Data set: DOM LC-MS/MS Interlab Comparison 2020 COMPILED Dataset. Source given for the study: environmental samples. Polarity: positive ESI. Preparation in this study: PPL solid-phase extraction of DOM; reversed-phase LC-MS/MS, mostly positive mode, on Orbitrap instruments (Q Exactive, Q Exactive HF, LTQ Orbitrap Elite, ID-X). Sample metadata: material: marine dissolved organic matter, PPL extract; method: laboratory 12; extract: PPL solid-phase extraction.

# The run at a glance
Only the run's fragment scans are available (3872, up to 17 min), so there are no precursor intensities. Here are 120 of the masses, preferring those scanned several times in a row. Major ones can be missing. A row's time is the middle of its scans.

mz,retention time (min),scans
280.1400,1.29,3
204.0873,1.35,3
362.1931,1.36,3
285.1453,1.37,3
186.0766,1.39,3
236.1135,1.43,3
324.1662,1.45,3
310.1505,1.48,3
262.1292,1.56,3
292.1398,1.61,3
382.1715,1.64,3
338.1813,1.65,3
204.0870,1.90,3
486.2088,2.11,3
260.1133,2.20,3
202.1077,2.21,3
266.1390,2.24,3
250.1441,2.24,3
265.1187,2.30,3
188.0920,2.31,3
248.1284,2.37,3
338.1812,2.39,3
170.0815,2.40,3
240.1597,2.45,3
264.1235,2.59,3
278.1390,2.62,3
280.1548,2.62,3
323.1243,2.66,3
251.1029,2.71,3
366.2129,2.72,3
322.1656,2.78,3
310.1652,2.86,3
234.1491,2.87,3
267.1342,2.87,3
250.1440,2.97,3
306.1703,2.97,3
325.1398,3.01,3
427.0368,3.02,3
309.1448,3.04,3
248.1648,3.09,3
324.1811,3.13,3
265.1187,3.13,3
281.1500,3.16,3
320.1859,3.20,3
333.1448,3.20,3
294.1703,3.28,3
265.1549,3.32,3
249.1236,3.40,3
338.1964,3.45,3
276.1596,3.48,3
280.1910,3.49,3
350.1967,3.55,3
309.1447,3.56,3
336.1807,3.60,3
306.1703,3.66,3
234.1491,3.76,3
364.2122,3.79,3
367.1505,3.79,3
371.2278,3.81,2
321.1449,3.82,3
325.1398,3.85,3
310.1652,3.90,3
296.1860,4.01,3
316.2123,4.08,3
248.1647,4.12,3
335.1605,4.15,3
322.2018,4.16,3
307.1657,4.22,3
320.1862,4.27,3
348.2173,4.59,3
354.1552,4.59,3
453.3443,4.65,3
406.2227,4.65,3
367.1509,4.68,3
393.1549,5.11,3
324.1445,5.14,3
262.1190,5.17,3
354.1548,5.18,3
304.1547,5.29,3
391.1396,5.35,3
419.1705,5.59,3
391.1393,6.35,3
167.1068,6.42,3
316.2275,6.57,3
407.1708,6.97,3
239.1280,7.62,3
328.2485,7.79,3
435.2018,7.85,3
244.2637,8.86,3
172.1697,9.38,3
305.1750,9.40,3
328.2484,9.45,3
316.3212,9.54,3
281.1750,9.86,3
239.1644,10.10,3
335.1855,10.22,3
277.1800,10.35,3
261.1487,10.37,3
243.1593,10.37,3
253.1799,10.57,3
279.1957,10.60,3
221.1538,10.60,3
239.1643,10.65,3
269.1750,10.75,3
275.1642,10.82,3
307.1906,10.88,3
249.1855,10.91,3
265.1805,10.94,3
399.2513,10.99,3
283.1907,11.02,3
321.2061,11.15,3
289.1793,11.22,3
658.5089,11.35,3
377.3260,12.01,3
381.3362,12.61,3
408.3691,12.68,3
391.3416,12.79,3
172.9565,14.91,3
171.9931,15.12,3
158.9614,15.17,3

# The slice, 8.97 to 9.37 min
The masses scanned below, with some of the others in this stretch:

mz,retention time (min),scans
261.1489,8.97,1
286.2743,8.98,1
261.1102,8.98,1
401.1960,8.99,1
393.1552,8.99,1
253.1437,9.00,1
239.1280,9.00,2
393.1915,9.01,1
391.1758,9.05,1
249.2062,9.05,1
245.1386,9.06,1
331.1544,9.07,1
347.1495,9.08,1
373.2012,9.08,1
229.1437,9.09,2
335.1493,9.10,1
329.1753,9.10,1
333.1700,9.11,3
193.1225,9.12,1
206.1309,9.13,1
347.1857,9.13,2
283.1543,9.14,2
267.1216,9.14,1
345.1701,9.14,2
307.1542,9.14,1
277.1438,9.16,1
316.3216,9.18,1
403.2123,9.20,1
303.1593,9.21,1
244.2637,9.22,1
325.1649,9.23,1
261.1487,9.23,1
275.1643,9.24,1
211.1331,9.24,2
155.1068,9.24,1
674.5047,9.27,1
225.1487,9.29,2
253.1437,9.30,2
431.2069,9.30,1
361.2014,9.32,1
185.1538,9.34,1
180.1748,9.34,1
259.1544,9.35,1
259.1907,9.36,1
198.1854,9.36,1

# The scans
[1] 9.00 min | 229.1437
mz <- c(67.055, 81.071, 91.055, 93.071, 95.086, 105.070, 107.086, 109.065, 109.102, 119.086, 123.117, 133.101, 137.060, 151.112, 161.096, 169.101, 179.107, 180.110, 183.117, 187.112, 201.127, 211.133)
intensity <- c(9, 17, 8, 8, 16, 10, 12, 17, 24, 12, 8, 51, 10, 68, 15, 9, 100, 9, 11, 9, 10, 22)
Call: C12H21O4+; most likely C12H20O4 as [M+H]+. No structure assigned. (p = 0.95)

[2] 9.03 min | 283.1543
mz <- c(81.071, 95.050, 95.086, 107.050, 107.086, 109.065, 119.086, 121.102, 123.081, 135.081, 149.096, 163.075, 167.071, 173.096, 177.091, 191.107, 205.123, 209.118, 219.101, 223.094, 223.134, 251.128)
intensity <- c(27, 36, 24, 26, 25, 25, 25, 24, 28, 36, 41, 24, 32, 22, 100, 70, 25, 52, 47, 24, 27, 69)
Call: C15H23O5+; most likely C15H22O5 as [M+H]+. No structure assigned. (p = 0.91)

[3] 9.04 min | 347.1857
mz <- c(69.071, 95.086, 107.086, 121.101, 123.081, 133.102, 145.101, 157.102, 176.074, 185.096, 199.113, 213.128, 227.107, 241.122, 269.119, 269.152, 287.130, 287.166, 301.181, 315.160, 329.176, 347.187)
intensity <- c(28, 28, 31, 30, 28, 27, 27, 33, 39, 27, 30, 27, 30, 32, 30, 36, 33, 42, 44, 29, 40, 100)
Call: Ion formula C20H27O5+; adduct and structure open. (p = 0.99)

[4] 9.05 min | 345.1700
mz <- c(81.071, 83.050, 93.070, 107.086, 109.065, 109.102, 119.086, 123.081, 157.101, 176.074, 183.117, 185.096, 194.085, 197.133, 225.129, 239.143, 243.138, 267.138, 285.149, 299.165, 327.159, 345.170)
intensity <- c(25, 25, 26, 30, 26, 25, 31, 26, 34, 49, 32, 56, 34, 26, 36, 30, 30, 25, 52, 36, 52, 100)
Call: Ion formula C20H25O5+; adduct and structure open. (p = 1.00)

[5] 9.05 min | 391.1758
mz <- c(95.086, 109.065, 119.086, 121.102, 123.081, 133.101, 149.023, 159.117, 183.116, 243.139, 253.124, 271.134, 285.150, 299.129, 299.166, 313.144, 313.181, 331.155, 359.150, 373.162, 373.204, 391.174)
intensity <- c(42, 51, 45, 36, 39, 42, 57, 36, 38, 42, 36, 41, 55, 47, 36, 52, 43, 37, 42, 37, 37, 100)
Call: Tentative composition C21H27O7+. (p = 0.87)

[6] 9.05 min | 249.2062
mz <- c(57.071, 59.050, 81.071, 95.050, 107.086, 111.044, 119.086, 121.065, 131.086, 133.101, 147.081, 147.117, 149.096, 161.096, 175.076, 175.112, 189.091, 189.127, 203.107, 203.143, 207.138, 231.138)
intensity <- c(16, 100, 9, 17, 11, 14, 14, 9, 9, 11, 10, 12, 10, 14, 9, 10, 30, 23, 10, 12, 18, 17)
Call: C13H29O4+; most likely C13H28O4 as [M+H]+. No structure assigned. (p = 0.95) Class: Organooxygen compounds.

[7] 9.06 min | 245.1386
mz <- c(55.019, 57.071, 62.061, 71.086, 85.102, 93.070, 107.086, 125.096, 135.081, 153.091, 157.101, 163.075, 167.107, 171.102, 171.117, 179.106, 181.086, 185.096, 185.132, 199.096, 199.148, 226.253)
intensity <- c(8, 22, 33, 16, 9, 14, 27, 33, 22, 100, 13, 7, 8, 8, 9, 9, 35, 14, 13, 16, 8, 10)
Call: C12H21O5+; most likely C12H20O5 as [M+H]+. No structure assigned. (p = 0.90)

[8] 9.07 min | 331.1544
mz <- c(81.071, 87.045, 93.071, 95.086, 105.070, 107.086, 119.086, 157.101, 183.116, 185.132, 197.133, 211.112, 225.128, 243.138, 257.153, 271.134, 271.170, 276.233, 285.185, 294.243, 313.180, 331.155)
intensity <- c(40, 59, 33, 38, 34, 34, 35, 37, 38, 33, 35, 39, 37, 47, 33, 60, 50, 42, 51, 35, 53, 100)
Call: Ion formula C19H23O5+; adduct and structure open. (p = 0.99)

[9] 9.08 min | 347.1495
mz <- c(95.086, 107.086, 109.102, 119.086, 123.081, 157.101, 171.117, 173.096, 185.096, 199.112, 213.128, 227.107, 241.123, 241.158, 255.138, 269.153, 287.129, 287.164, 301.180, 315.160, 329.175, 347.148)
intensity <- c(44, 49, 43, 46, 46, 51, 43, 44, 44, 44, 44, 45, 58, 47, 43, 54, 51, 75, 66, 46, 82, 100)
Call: Ion formula C19H23O6+; adduct and structure open. (p = 0.99)

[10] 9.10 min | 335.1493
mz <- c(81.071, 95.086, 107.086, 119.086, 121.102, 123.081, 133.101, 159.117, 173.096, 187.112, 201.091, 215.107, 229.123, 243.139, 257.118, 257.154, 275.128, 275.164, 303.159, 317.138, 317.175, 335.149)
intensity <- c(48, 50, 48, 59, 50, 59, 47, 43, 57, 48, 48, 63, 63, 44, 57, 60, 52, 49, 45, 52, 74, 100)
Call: Ion formula C18H23O6+; adduct and structure open. (p = 0.98)

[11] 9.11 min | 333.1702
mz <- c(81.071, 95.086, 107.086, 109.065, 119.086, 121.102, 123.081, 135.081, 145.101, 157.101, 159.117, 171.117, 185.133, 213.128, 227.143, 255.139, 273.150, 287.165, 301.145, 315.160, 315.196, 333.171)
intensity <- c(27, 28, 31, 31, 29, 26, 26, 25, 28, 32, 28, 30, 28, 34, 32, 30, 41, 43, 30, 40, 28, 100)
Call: Ion formula C19H25O5+; adduct and structure open. (p = 1.00)

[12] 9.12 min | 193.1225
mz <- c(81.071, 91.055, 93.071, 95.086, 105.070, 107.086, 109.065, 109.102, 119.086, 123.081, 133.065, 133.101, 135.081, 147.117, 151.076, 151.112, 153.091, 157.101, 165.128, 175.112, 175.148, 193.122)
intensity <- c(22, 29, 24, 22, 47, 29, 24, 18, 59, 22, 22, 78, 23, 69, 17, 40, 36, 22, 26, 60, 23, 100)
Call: Ion formula C12H17O2+; adduct and structure open. (p = 1.00)

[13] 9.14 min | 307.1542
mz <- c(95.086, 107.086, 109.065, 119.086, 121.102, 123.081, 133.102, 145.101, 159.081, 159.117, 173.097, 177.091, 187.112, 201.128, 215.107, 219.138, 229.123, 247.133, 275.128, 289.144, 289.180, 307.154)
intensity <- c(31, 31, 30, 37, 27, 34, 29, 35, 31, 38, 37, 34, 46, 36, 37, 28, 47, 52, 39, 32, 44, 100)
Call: Ion formula C17H23O5+; adduct and structure open. (p = 1.00)

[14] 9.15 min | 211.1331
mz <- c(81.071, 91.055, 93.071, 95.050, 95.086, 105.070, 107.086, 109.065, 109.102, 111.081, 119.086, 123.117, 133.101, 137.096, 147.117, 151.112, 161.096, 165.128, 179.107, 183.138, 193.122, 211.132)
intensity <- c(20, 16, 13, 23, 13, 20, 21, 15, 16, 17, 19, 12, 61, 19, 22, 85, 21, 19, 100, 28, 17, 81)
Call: Ion formula C12H19O3+; adduct and structure open. (p = 1.00)

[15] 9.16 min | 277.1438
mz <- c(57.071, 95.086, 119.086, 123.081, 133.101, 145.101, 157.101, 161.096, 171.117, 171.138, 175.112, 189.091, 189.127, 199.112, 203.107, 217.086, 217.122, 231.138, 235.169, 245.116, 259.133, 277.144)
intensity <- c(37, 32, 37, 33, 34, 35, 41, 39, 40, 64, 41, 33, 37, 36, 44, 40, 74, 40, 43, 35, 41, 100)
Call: Ion formula C16H21O4+; adduct and structure open. (p = 0.99)

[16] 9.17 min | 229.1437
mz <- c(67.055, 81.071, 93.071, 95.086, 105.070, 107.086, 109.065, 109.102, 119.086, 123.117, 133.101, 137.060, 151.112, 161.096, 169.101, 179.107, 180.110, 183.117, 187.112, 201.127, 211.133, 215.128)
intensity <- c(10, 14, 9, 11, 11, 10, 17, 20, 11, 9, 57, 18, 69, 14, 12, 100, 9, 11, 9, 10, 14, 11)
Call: C12H21O4+; most likely C12H20O4 as [M+H]+. No structure assigned. (p = 0.95)

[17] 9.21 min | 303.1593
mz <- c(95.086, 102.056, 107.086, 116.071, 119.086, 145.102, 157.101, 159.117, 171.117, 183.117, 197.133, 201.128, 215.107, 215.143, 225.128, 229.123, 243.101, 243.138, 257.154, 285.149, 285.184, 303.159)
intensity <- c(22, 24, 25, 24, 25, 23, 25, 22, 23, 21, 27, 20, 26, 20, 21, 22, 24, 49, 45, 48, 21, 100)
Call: Ion formula C18H23O4+; adduct and structure open. (p = 1.00)

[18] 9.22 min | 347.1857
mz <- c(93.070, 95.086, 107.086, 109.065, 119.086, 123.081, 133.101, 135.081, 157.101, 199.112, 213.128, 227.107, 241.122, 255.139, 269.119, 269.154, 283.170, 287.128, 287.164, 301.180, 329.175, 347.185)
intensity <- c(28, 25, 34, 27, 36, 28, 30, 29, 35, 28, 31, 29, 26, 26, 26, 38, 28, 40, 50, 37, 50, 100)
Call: Ion formula C20H27O5+; adduct and structure open. (p = 1.00)

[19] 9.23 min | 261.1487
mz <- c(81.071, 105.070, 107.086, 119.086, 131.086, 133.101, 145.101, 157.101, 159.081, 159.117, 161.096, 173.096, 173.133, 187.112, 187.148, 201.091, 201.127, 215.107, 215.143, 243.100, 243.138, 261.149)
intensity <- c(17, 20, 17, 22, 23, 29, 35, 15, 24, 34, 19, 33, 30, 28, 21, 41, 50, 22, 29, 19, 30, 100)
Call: Ion formula C16H21O3+; adduct and structure open. (p = 1.00)

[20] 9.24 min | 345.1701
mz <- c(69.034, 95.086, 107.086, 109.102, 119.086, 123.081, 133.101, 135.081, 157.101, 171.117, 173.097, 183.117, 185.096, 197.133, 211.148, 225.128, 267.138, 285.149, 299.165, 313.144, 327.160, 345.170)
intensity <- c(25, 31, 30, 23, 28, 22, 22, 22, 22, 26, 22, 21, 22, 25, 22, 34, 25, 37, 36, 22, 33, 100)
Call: Ion formula C20H25O5+; adduct and structure open. (p = 1.00)

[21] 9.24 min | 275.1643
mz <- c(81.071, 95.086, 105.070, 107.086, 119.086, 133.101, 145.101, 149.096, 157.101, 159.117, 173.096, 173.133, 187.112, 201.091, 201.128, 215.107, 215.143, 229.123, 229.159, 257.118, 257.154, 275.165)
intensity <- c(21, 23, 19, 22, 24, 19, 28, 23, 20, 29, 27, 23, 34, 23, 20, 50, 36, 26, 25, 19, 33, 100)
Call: Ion formula C17H23O3+; adduct and structure open. (p = 1.00)

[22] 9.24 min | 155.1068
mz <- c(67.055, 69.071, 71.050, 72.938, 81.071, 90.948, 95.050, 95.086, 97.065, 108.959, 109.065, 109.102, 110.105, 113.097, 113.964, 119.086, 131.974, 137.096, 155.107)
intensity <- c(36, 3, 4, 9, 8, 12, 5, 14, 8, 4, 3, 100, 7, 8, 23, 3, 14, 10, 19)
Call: C9H15O2+; most likely C9H14O2 as [M+H]+. No structure assigned. (p = 0.88)

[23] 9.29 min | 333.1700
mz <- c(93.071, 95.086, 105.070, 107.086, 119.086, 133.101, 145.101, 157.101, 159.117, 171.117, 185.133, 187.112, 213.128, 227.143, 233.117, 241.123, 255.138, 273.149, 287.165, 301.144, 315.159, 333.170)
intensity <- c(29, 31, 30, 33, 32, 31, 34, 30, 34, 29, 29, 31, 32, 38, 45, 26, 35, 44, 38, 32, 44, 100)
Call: Ion formula C19H25O5+; adduct and structure open. (p = 0.98)

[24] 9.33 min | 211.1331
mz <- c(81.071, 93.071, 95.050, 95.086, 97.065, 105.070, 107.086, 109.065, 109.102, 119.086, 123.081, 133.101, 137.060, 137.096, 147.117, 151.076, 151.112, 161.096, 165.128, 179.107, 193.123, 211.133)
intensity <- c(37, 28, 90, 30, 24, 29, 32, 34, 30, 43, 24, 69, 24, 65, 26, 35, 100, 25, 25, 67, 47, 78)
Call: Ion formula C12H19O3+; adduct and structure open. (p = 1.00)

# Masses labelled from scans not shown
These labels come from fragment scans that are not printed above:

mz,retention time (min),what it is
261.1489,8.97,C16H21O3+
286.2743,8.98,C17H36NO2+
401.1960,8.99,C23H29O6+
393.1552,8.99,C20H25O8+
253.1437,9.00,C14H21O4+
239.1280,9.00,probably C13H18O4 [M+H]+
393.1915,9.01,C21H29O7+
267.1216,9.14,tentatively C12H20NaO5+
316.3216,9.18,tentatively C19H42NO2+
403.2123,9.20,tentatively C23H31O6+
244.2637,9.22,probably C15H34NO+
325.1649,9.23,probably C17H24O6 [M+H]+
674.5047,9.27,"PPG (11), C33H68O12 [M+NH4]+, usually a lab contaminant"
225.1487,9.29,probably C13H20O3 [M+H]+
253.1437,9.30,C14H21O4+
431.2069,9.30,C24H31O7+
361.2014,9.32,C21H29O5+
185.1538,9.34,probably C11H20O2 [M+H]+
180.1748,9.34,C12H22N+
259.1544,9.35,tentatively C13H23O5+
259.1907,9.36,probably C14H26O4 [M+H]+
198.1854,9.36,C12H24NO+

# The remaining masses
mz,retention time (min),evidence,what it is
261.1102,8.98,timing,probably [M+Na]+ of the molecule that gives 239.1280 (C13H18O4)
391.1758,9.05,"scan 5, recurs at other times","tentatively C21H27O7+ (perhaps background, or a peak's tail)"
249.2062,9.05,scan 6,probably C13H28O4 [M+H]+
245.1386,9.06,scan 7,probably C12H20O5 [M+H]+
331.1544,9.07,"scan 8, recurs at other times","C19H23O5+ (perhaps background, or a peak's tail)"
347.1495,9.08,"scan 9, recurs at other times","C19H23O6+ (perhaps background, or a peak's tail)"
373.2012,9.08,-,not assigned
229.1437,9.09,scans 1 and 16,probably C12H20O4 [M+H]+
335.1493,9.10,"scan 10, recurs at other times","C18H23O6+ (perhaps background, or a peak's tail)"
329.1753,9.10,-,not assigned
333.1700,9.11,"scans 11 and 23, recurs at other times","C19H25O5+ (perhaps background, or a peak's tail)"
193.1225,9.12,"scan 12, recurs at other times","C12H17O2+ (perhaps background, or a peak's tail)"
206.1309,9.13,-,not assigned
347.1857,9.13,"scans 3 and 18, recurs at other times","C20H27O5+ (perhaps background, or a peak's tail)"
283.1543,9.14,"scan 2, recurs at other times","probably C15H22O5 [M+H]+ (perhaps background, or a peak's tail)"
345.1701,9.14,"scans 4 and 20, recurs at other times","C20H25O5+ (perhaps background, or a peak's tail)"
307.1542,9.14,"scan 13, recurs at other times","C17H23O5+ (perhaps background, or a peak's tail)"
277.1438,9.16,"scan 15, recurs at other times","C16H21O4+ (perhaps background, or a peak's tail)"
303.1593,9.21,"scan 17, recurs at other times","C18H23O4+ (perhaps background, or a peak's tail)"
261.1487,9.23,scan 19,C16H21O3+
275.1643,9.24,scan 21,C17H23O3+
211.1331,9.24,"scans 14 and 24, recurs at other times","C12H19O3+ (perhaps background, or a peak's tail)"
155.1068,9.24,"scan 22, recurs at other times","probably C9H14O2 [M+H]+ (perhaps background, or a peak's tail)"

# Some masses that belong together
- At 9.00 min, 2 masses probably come from one molecule, C13H18O4: 239.1280 [M+H]+ and 261.1102 [M+Na]+.